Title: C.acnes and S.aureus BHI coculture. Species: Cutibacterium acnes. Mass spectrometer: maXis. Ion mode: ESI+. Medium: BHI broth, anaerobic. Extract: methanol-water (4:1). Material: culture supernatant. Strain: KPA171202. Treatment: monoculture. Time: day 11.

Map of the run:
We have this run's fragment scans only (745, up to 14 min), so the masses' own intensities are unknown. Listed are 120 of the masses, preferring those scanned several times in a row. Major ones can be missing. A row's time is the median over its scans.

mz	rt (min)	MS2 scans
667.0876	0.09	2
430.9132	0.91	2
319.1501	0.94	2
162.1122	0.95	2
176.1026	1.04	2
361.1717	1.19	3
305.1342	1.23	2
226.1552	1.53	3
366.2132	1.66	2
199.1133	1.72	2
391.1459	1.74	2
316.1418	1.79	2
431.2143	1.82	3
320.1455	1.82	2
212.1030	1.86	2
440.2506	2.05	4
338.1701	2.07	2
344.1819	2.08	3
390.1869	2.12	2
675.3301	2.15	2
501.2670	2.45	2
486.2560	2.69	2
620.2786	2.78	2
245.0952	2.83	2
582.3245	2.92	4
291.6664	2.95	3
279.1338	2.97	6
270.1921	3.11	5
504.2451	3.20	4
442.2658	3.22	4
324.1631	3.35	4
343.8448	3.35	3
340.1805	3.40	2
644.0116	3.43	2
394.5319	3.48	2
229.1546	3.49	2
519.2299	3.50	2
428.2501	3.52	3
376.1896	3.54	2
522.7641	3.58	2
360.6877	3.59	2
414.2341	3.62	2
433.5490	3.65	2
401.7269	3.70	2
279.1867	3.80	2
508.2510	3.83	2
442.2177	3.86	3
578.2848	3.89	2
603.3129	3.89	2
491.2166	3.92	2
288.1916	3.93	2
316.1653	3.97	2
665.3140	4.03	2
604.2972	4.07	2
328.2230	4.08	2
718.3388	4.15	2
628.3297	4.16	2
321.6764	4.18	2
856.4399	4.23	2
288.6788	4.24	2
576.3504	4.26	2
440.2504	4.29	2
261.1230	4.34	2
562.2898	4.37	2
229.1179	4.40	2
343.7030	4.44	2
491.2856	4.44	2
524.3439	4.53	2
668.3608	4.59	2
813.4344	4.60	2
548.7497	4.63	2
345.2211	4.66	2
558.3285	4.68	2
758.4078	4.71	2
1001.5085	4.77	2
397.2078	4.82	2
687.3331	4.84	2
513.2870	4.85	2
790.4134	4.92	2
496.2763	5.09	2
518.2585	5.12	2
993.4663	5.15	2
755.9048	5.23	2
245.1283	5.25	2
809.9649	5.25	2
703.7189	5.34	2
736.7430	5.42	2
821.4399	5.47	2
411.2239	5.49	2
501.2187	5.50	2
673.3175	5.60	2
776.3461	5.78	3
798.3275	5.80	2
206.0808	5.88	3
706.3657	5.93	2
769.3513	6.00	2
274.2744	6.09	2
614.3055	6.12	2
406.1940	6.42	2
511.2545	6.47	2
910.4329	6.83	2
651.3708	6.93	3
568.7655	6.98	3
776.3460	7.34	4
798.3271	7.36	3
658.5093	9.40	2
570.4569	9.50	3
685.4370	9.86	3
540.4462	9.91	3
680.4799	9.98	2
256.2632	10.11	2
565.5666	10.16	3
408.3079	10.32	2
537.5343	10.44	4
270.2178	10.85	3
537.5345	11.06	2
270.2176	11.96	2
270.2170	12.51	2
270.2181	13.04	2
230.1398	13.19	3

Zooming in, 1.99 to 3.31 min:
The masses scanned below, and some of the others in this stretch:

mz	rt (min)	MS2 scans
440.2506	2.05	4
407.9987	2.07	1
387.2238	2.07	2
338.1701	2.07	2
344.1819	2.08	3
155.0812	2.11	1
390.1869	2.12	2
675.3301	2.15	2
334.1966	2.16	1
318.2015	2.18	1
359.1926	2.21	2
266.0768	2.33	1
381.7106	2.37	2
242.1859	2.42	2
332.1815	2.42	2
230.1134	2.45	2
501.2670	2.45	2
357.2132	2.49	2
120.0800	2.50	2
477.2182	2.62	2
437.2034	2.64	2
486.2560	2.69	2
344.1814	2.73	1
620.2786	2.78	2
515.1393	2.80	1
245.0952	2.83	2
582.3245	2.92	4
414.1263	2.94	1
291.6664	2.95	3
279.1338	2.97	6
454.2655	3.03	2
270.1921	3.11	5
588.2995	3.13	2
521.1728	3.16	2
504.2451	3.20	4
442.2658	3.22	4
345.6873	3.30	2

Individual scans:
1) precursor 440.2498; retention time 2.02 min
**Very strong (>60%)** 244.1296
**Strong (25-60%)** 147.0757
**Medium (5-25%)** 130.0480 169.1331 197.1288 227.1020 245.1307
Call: C20H34N5O6+; most likely C20H33N5O6 as [M+H]+. No structure assigned. Class: Polypeptides.
Structure candidates for C20H33N5O6 [M+H]+, most likely first: CC(C)C(NC(=O)C1CCCN1)C(=O)N1CCCC1C(=O)NC(CCC(N)=O)C(=O)O (in silico): 0.24; other: 0.76
Peaks: 227.1020 = C10H15N2O4+; 197.1288 = C10H17N2O2+; 169.1331 = C9H17N2O+; 147.0757 = C5H11N2O3+

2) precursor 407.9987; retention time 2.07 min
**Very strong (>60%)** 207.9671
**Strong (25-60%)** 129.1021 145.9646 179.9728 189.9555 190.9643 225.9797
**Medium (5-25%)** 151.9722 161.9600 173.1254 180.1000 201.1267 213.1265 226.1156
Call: Reads as inorganic or metal-containing ion. A better scan would help confirm this.

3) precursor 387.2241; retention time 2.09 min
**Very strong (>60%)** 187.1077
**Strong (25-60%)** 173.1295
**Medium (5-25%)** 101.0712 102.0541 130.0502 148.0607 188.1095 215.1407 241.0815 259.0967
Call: C17H31N4O6+; most likely C17H30N4O6 as [M+H]+. No structure assigned.
Structure candidates for C17H30N4O6 [M+H]+, most likely first: CCC(C)C(NC(=O)C(N)CO)C(=O)N1CCCC1C(=O)NC(C)C(=O)O (in silico): 0.08; CC(C)CC(NC(=O)C(N)CO)C(=O)N1CCCC1C(=O)NC(C)C(=O)O (in silico): 0.07; CC(NC(=O)C1CCCN1C(=O)C(NC(=O)C(N)C(C)O)C(C)C)C(=O)O (in silico): 0.03; other: 0.82
Peaks: 241.0815 = C10H13N2O5+; 187.1077 = C8H15N2O3+; 148.0607 = C5H10NO4+; 130.0502 = C5H8NO3+; 102.0541 = C4H8NO2+; 101.0712 = C4H9N2O+

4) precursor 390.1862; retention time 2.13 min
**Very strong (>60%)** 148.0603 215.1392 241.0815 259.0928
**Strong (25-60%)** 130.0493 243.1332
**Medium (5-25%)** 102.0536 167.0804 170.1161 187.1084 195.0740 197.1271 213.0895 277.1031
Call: C16H28N3O8+; most likely C16H27N3O8 as [M+H]+. No structure assigned. Class: Polypeptides.
Structure candidates for C16H27N3O8 [M+H]+, most likely first: Ile-Glu-Glu, CCC(C)C(N)C(=O)NC(CCC(=O)O)C(=O)NC(CCC(=O)O)C(=O)O: 0.08; Leu-Glu-Glu, CC(C)CC(N)C(=O)NC(CCC(=O)O)C(=O)NC(CCC(=O)O)C(=O)O: 0.08; other: 0.84
Peaks: 277.1031 = C10H17N2O7+; 259.0928 = C10H15N2O6+; 243.1332 = C11H19N2O4+; 241.0815 = C10H13N2O5+; 215.1392 = C10H19N2O3+; 213.0895 = C14H13O2+; 197.1271 = C10H17N2O2+; 170.1161 = C9H16NO2+; 167.0804 = C8H11N2O2+; 148.0603 = C5H10NO4+; 130.0493 = C5H8NO3+

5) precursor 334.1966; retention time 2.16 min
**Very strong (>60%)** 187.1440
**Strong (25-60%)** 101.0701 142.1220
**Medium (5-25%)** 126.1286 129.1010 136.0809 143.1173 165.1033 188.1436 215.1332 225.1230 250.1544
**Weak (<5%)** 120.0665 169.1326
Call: C14H28N3O6+; most likely C14H27N3O6 as [M+H]+. No structure assigned. Class: Polypeptides.
Structure candidates for C14H27N3O6 [M+H]+, most likely first: Leu-Thr-Thr, CC(C)CC(N)C(=O)NC(C(=O)NC(C(=O)O)C(C)O)C(C)O: 0.09; Ile-Thr-Thr, CCC(C)C(N)C(=O)NC(C(=O)NC(C(=O)O)C(C)O)C(C)O: 0.04; Thr-Ile-Thr, CCC(C)C(NC(=O)C(N)C(C)O)C(=O)NC(C(=O)O)C(C)O: 0.04; other: 0.83
Peaks: 250.1544 = C13H20N3O2+; 225.1230 = C11H17N2O3+; 188.1436 = C13H18N+; 187.1440 = C9H19N2O2+; 169.1326 = C9H17N2O+; 143.1173 = C7H15N2O+; 142.1220 = C8H16NO+; 129.1010 = C6H13N2O+; 101.0701 = C4H9N2O+

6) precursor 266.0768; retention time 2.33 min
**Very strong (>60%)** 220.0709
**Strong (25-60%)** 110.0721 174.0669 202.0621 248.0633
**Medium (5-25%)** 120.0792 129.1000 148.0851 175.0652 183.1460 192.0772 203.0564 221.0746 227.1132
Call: C11H12N3O5+; most likely C11H11N3O5 as [M+H]+. No structure assigned.

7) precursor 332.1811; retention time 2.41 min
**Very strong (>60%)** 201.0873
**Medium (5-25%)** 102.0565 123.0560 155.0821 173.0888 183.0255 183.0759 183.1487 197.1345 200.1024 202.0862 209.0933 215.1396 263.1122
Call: Ion formula probably C14H26N3O6+.
Peaks: 202.0862 = C12H12NO2+; 201.0873 = C8H13N2O4+; 200.1024 = C8H14N3O3+; 183.1487 = C10H19N2O+; 183.0759 = C8H11N2O3+

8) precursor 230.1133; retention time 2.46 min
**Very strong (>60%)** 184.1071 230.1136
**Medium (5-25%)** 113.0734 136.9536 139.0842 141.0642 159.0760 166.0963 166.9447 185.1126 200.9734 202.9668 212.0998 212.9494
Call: Composition C9H16N3O4+; not identified further. Class: Carboxylic acids and derivatives.
Peaks: 230.1136 = C9H16N3O4+ precursor; 184.1071 = C8H14N3O2+; 166.0963 = C8H12N3O+; 159.0760 = C6H11N2O3+

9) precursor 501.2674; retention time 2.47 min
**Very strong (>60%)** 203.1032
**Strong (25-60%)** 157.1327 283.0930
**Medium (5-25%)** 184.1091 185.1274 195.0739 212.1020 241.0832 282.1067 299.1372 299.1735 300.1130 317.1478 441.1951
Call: C21H37N6O8+; most likely C21H36N6O8 as [M+H]+. No structure assigned. Class: Polypeptides.
Structure candidates for C21H36N6O8 [M+H]+, most likely first: CC(C)CC(NC(=O)C(C)N)C(=O)NC(CC(N)=O)C(=O)N1CCCC1C(=O)NC(CO)C(=O)O (in silico): 0.07; CCC(C)C(NC(=O)C(C)N)C(=O)NC(CC(N)=O)C(=O)N1CCCC1C(=O)NC(CO)C(=O)O (in silico): 0.04; other: 0.89
Peaks: 441.1951 = C19H29N4O8+; 300.1130 = C7H18N5O8+; 299.1735 = C18H23N2O2+; 282.1067 = C12H16N3O5+; 241.0832 = C11H9N6O+; 212.1020 = C9H14N3O3+; 203.1032 = C9H11N6+; 185.1274 = C9H17N2O2+; 157.1327 = C8H17N2O+

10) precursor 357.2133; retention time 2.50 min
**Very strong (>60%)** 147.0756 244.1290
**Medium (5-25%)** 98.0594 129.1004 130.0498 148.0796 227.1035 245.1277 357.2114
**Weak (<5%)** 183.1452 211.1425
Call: Tentatively Ile-Pro-Gln, CCC(C)C(N)C(=O)N1CCCC1C(=O)NC(CCC(N)=O)C(=O)O or a related isomer (C16H28N4O5, [M+H]+).
Structure candidates for C16H28N4O5 [M+H]+, most likely first: Ile-Pro-Gln, CCC(C)C(N)C(=O)N1CCCC1C(=O)NC(CCC(N)=O)C(=O)O: 0.38; Leu-Pro-Gln, CC(C)CC(N)C(=O)N1CCCC1C(=O)NC(CCC(N)=O)C(=O)O: 0.20; other: 0.42
Peaks: 357.2114 = C16H29N4O5+ precursor; 245.1277 = C14H17N2O2+; 244.1290 = C10H18N3O4+; 147.0756 = C5H11N2O3+; 130.0498 = C5H8NO3+; 98.0594 = C5H8NO+

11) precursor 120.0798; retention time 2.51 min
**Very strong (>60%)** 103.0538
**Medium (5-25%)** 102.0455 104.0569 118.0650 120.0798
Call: Composition C8H10N+; not identified further.
Peaks: 120.0798 = C8H10N+ precursor; 103.0538 = C8H7+

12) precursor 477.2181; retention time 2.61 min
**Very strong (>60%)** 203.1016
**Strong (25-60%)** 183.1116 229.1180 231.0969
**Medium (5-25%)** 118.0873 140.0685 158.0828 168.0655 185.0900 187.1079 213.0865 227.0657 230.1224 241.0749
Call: C19H33N4O10+; most likely C19H32N4O10 as [M+H]+. No structure assigned. Class: Polypeptides.
Structure candidates for C19H32N4O10 [M+H]+, most likely first: CC(C)C(NC(=O)C(CCC(=O)O)NC(=O)C(CCC(=O)O)NC(=O)C(N)C(C)O)C(=O)O (in silico): 0.14; other: 0.86
Peaks: 241.0749 = C17H9N2+; 231.0969 = C9H15N2O5+; 229.1180 = C10H17N2O4+; 227.0657 = C9H11N2O5+; 213.0865 = C9H13N2O4+; 203.1016 = C8H15N2O4+; 187.1079 = C8H15N2O3+; 183.1116 = C9H15N2O2+; 168.0655 = C8H10NO3+; 140.0685 = C5H8N4O+•

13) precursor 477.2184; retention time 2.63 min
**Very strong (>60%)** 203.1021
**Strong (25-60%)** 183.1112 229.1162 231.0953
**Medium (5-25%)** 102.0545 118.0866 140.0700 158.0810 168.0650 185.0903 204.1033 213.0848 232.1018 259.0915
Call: Fragments with one fitting formula: 168.0650 C8H10NO3+, 158.0810 C7H12NO3+, 140.0700 C7H10NO2+, 118.0866 C5H12NO2+, 102.0545 C4H8NO2+. No formula scored well. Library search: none.

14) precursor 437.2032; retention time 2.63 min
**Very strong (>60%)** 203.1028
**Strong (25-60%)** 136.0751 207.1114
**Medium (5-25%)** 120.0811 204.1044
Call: C20H29N4O7+; most likely C20H28N4O7 as [M+H]+. No structure assigned.
Structure candidates for C20H28N4O7 [M+H]+, most likely first: CC(N)C(=O)NC(Cc1ccc(O)cc1)C(=O)N1CCCC1C(=O)NC(CO)C(=O)O (in silico): 0.21; other: 0.79
Peaks: 207.1114 = C11H15N2O2+; 203.1028 = C8H15N2O4+; 136.0751 = C8H10NO+; 120.0811 = C8H10N+

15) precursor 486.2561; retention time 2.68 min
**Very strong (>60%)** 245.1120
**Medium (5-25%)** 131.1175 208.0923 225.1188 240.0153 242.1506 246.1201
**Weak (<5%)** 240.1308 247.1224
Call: C21H36N5O8+; most likely C21H35N5O8 as [M+H]+. No structure assigned.
Structure candidates for C21H35N5O8 [M+H]+, most likely first: CC(C)CC(N)C(=O)NC(CCC(N)=O)C(=O)N1CCCC1C(=O)NC(CCC(=O)O)C(=O)O (in silico): 0.10; CCC(C)C(N)C(=O)NC(CCC(N)=O)C(=O)N1CCCC1C(=O)NC(CCC(=O)O)C(=O)O (in silico): 0.07; other: 0.83
Peaks: 245.1120 = C10H17N2O5+; 225.1188 = C6H17N4O5+; 208.0923 = C6H14N3O5+; 131.1175 = C6H15N2O+

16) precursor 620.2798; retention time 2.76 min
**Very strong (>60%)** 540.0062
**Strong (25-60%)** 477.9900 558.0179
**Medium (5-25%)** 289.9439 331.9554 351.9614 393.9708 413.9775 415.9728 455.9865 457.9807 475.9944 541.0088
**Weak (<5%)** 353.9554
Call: Ion formula probably C25H42N5O13+. A better scan would help confirm this. Much of the strong signal is not assigned to this ion.

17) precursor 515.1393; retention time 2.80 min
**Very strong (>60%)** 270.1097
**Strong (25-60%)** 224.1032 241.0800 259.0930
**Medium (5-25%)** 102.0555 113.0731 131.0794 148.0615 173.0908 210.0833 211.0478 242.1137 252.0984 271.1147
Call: C16H28N4O13P+; most likely C16H27N4O13P as [M+H]+. No structure assigned.
Structure candidates for C16H27N4O13P [M+H]+, most likely first: CC(NC(=O)C(N)COP(=O)(O)O)C(=O)NC(CCC(=O)O)C(=O)NC(CCC(=O)O)C(=O)O (in silico): 0.12; other: 0.88
Peaks: 270.1097 = C9H21NO6P+; 259.0930 = C8H20O7P+; 252.0984 = C9H19NO5P+; 211.0478 = C5H12N2O5P+; 173.0908 = C7H13N2O3+; 102.0555 = C4H8NO2+

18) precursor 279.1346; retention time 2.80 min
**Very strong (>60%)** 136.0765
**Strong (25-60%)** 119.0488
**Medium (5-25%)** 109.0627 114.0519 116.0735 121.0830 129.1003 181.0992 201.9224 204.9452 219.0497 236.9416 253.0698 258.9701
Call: Composition C14H19N2O4+; not identified further. A better scan would help confirm this.

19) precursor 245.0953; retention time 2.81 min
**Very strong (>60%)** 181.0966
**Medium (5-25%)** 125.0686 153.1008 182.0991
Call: Candidate ion formulas, none certain: C10H17N2O3S+, score 0.41. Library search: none.

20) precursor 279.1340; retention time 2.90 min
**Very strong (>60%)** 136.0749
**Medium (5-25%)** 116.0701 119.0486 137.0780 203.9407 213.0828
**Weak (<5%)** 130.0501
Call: C14H19N2O4+; most likely C14H18N2O4 as [M+H]+. No structure assigned. Class: Carboxylic acids and derivatives.
Peaks: 136.0749 = C8H10NO+; 130.0501 = C5H8NO3+; 119.0486 = C8H7O+; 116.0701 = C5H10NO2+

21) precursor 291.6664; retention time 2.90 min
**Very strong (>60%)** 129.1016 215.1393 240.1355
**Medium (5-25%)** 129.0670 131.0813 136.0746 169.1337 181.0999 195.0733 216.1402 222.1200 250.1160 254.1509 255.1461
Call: No formula scored well. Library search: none.

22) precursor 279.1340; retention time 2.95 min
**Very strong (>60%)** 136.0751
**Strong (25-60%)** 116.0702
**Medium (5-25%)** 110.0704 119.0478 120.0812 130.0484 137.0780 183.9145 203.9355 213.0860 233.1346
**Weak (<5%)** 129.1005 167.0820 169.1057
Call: C14H19N2O4+; most likely C14H18N2O4 as [M+H]+. No structure assigned. Class: Carboxylic acids and derivatives. A better scan would help confirm this.
Peaks: 213.0860 = C9H13N2O4+; 167.0820 = C8H11N2O2+; 136.0751 = C8H10NO+; 120.0812 = C8H10N+; 116.0702 = C5H10NO2+

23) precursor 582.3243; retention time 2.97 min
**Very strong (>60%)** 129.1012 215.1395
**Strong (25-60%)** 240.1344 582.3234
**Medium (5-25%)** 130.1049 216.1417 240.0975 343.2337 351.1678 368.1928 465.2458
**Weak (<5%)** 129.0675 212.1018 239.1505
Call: C26H44N7O8+; most likely C26H43N7O8 as [M+H]+. No structure assigned. Class: Polypeptides.
Peaks: 582.3234 = C26H44N7O8+ precursor; 368.1928 = C16H26N5O5+; 343.2337 = C16H31N4O4+; 240.1344 = C11H18N3O3+; 239.1505 = C11H19N4O2+; 212.1018 = C9H14N3O3+; 129.1012 = C6H13N2O+

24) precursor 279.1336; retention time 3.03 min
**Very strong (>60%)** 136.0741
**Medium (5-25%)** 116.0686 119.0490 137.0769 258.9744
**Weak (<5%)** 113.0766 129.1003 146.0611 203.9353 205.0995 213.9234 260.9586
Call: C14H19N2O4+; most likely C14H18N2O4 as [M+H]+. No structure assigned.

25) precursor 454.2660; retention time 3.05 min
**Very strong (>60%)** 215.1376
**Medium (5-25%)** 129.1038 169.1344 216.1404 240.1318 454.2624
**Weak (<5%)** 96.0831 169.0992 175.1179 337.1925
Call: C21H36N5O6+; most likely C21H35N5O6 as [M+H]+. No structure assigned. Class: Polypeptides.
Structure candidates for C21H35N5O6 [M+H]+, most likely first: CC(C)C(NC(=O)C1CCCN1C(=O)C(CCCCN)NC(=O)C1CCC(=O)N1)C(=O)O (in silico): 0.22; other: 0.78
Peaks: 454.2624 = C21H36N5O6+ precursor; 215.1376 = C10H19N2O3+; 175.1179 = C6H15N4O2+

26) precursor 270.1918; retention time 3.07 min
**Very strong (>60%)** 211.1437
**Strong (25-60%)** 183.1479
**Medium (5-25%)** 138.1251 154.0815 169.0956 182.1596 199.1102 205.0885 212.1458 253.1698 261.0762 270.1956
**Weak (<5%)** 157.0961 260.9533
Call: Ion formula probably C12H24N5O2+. Class: Carboxylic acids and derivatives. A better scan would help confirm this.
Structure candidates for C12H23N5O2 [M+H]+, most likely first: cyclo(L-Leu-Arg), CC(C)CC1NC(=O)C(CCCNC(=N)N)NC1=O: 0.10; other: 0.90
Peaks: 211.1437 = C11H19N2O2+; 183.1479 = C10H19N2O+; 157.0961 = C7H13N2O2+

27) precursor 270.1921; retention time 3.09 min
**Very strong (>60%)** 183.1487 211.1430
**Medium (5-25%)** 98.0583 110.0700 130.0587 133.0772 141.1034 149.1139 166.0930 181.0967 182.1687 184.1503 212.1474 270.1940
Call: Tentatively cyclo(L-Leu-Arg), CC(C)CC1NC(=O)C(CCCNC(=N)N)NC1=O or a related isomer (C12H23N5O2, [M+H]+). Class: Carboxylic acids and derivatives.
Peaks: 270.1940 = C12H24N5O2+ precursor; 211.1430 = C11H19N2O2+; 183.1487 = C10H19N2O+; 181.0967 = C9H13N2O2+; 110.0700 = C5H8N3+

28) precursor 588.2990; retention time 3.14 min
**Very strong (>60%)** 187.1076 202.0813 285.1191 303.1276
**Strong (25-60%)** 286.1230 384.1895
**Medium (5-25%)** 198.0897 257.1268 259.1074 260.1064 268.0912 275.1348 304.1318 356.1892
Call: C24H42N7O10+; most likely C24H41N7O10 as [M+H]+. No structure assigned. Class: Carboxylic acids and derivatives.
Peaks: 384.1895 = C21H26N3O4+; 303.1276 = C10H23O10+; 285.1191 = C11H17N4O5+; 275.1348 = C10H19N4O5+; 268.0912 = C11H14N3O5+; 260.1064 = C18H14NO+; 259.1074 = C14H15N2O3+; 257.1268 = C15H17N2O2+; 202.0813 = C7H12N3O4+; 198.0897 = C11H10N4+•; 187.1076 = C8H15N2O3+

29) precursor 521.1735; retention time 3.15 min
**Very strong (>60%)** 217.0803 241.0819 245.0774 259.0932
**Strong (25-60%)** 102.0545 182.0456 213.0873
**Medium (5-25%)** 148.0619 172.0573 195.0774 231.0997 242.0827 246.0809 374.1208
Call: C19H29N4O13+; most likely C19H28N4O13 as [M+H]+. No structure assigned.

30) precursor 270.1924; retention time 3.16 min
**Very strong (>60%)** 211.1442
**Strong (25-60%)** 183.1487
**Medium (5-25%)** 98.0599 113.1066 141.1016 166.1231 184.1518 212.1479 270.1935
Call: Tentatively cyclo(L-Leu-Arg), CC(C)CC1NC(=O)C(CCCNC(=N)N)NC1=O or a related isomer (C12H23N5O2, [M+H]+). Class: Carboxylic acids and derivatives.
Peaks: 270.1935 = C12H24N5O2+ precursor; 211.1442 = C11H19N2O2+; 183.1487 = C10H19N2O+; 166.1231 = C10H16NO+; 141.1016 = C7H13N2O+; 113.1066 = C6H13N2+; 98.0599 = C5H8NO+

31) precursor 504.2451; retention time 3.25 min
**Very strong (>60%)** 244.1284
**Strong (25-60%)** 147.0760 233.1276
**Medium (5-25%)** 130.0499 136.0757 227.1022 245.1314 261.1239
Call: Composition C24H34N5O7+; not identified further. Class: Polypeptides.
Peaks: 244.1284 = C10H18N3O4+; 233.1276 = C13H17N2O2+; 227.1022 = C10H15N2O4+; 147.0760 = C5H11N2O3+; 136.0757 = C8H10NO+; 130.0499 = C5H8NO3+

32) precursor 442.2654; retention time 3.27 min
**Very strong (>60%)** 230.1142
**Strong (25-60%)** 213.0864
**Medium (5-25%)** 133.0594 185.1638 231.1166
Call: C20H36N5O6+; most likely C20H35N5O6 as [M+H]+. No structure assigned.
Structure candidates for C20H35N5O6 [M+H]+, most likely first: CCC(C)C(N)C(=O)NC(C(=O)N1CCCC1C(=O)NC(CC(N)=O)C(=O)O)C(C)C (in silico): 0.10; CC(C)CC(N)C(=O)NC(C(=O)N1CCCC1C(=O)NC(CC(N)=O)C(=O)O)C(C)C (in silico): 0.07; other: 0.83
Peaks: 213.0864 = C9H13N2O4+; 185.1638 = C10H21N2O+

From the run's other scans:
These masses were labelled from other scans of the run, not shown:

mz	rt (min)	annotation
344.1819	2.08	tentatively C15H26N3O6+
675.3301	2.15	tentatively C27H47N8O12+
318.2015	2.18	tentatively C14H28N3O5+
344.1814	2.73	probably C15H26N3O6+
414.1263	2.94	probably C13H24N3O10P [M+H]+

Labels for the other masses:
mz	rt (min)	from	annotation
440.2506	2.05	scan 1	probably C20H33N5O6 [M+H]+
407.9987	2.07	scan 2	probably an inorganic or metal-containing ion
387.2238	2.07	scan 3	probably C17H30N4O6 [M+H]+
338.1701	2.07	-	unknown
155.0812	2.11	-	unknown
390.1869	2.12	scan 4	probably C16H27N3O8 [M+H]+
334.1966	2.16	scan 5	probably C14H27N3O6 [M+H]+
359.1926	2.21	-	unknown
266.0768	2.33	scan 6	probably C11H11N3O5 [M+H]+
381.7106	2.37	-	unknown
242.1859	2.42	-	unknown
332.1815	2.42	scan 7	tentatively C14H26N3O6+
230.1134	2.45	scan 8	C9H16N3O4+
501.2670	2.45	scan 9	probably C21H36N6O8 [M+H]+
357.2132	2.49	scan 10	tentatively Ile-Pro-Gln or an isomer, C16H28N4O5 [M+H]+
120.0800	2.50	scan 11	C8H10N+
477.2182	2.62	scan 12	probably C19H32N4O10 [M+H]+
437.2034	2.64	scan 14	probably C20H28N4O7 [M+H]+
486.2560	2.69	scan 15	probably C21H35N5O8 [M+H]+
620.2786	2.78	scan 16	tentatively C25H42N5O13+ (the spectrum may be mixed)
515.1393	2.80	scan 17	probably C16H27N4O13P [M+H]+
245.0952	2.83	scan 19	unknown
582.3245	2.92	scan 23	probably C26H43N7O8 [M+H]+
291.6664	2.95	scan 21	unknown
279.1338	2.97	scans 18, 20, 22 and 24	probably C14H18N2O4 [M+H]+
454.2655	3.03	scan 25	probably C21H35N5O6 [M+H]+
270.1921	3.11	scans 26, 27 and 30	tentatively cyclo(L-Leu-Arg) or an isomer, C12H23N5O2 [M+H]+
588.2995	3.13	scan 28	probably C24H41N7O10 [M+H]+
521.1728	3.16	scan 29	probably C19H28N4O13 [M+H]+
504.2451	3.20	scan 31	C24H34N5O7+
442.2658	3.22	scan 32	probably C20H35N5O6 [M+H]+
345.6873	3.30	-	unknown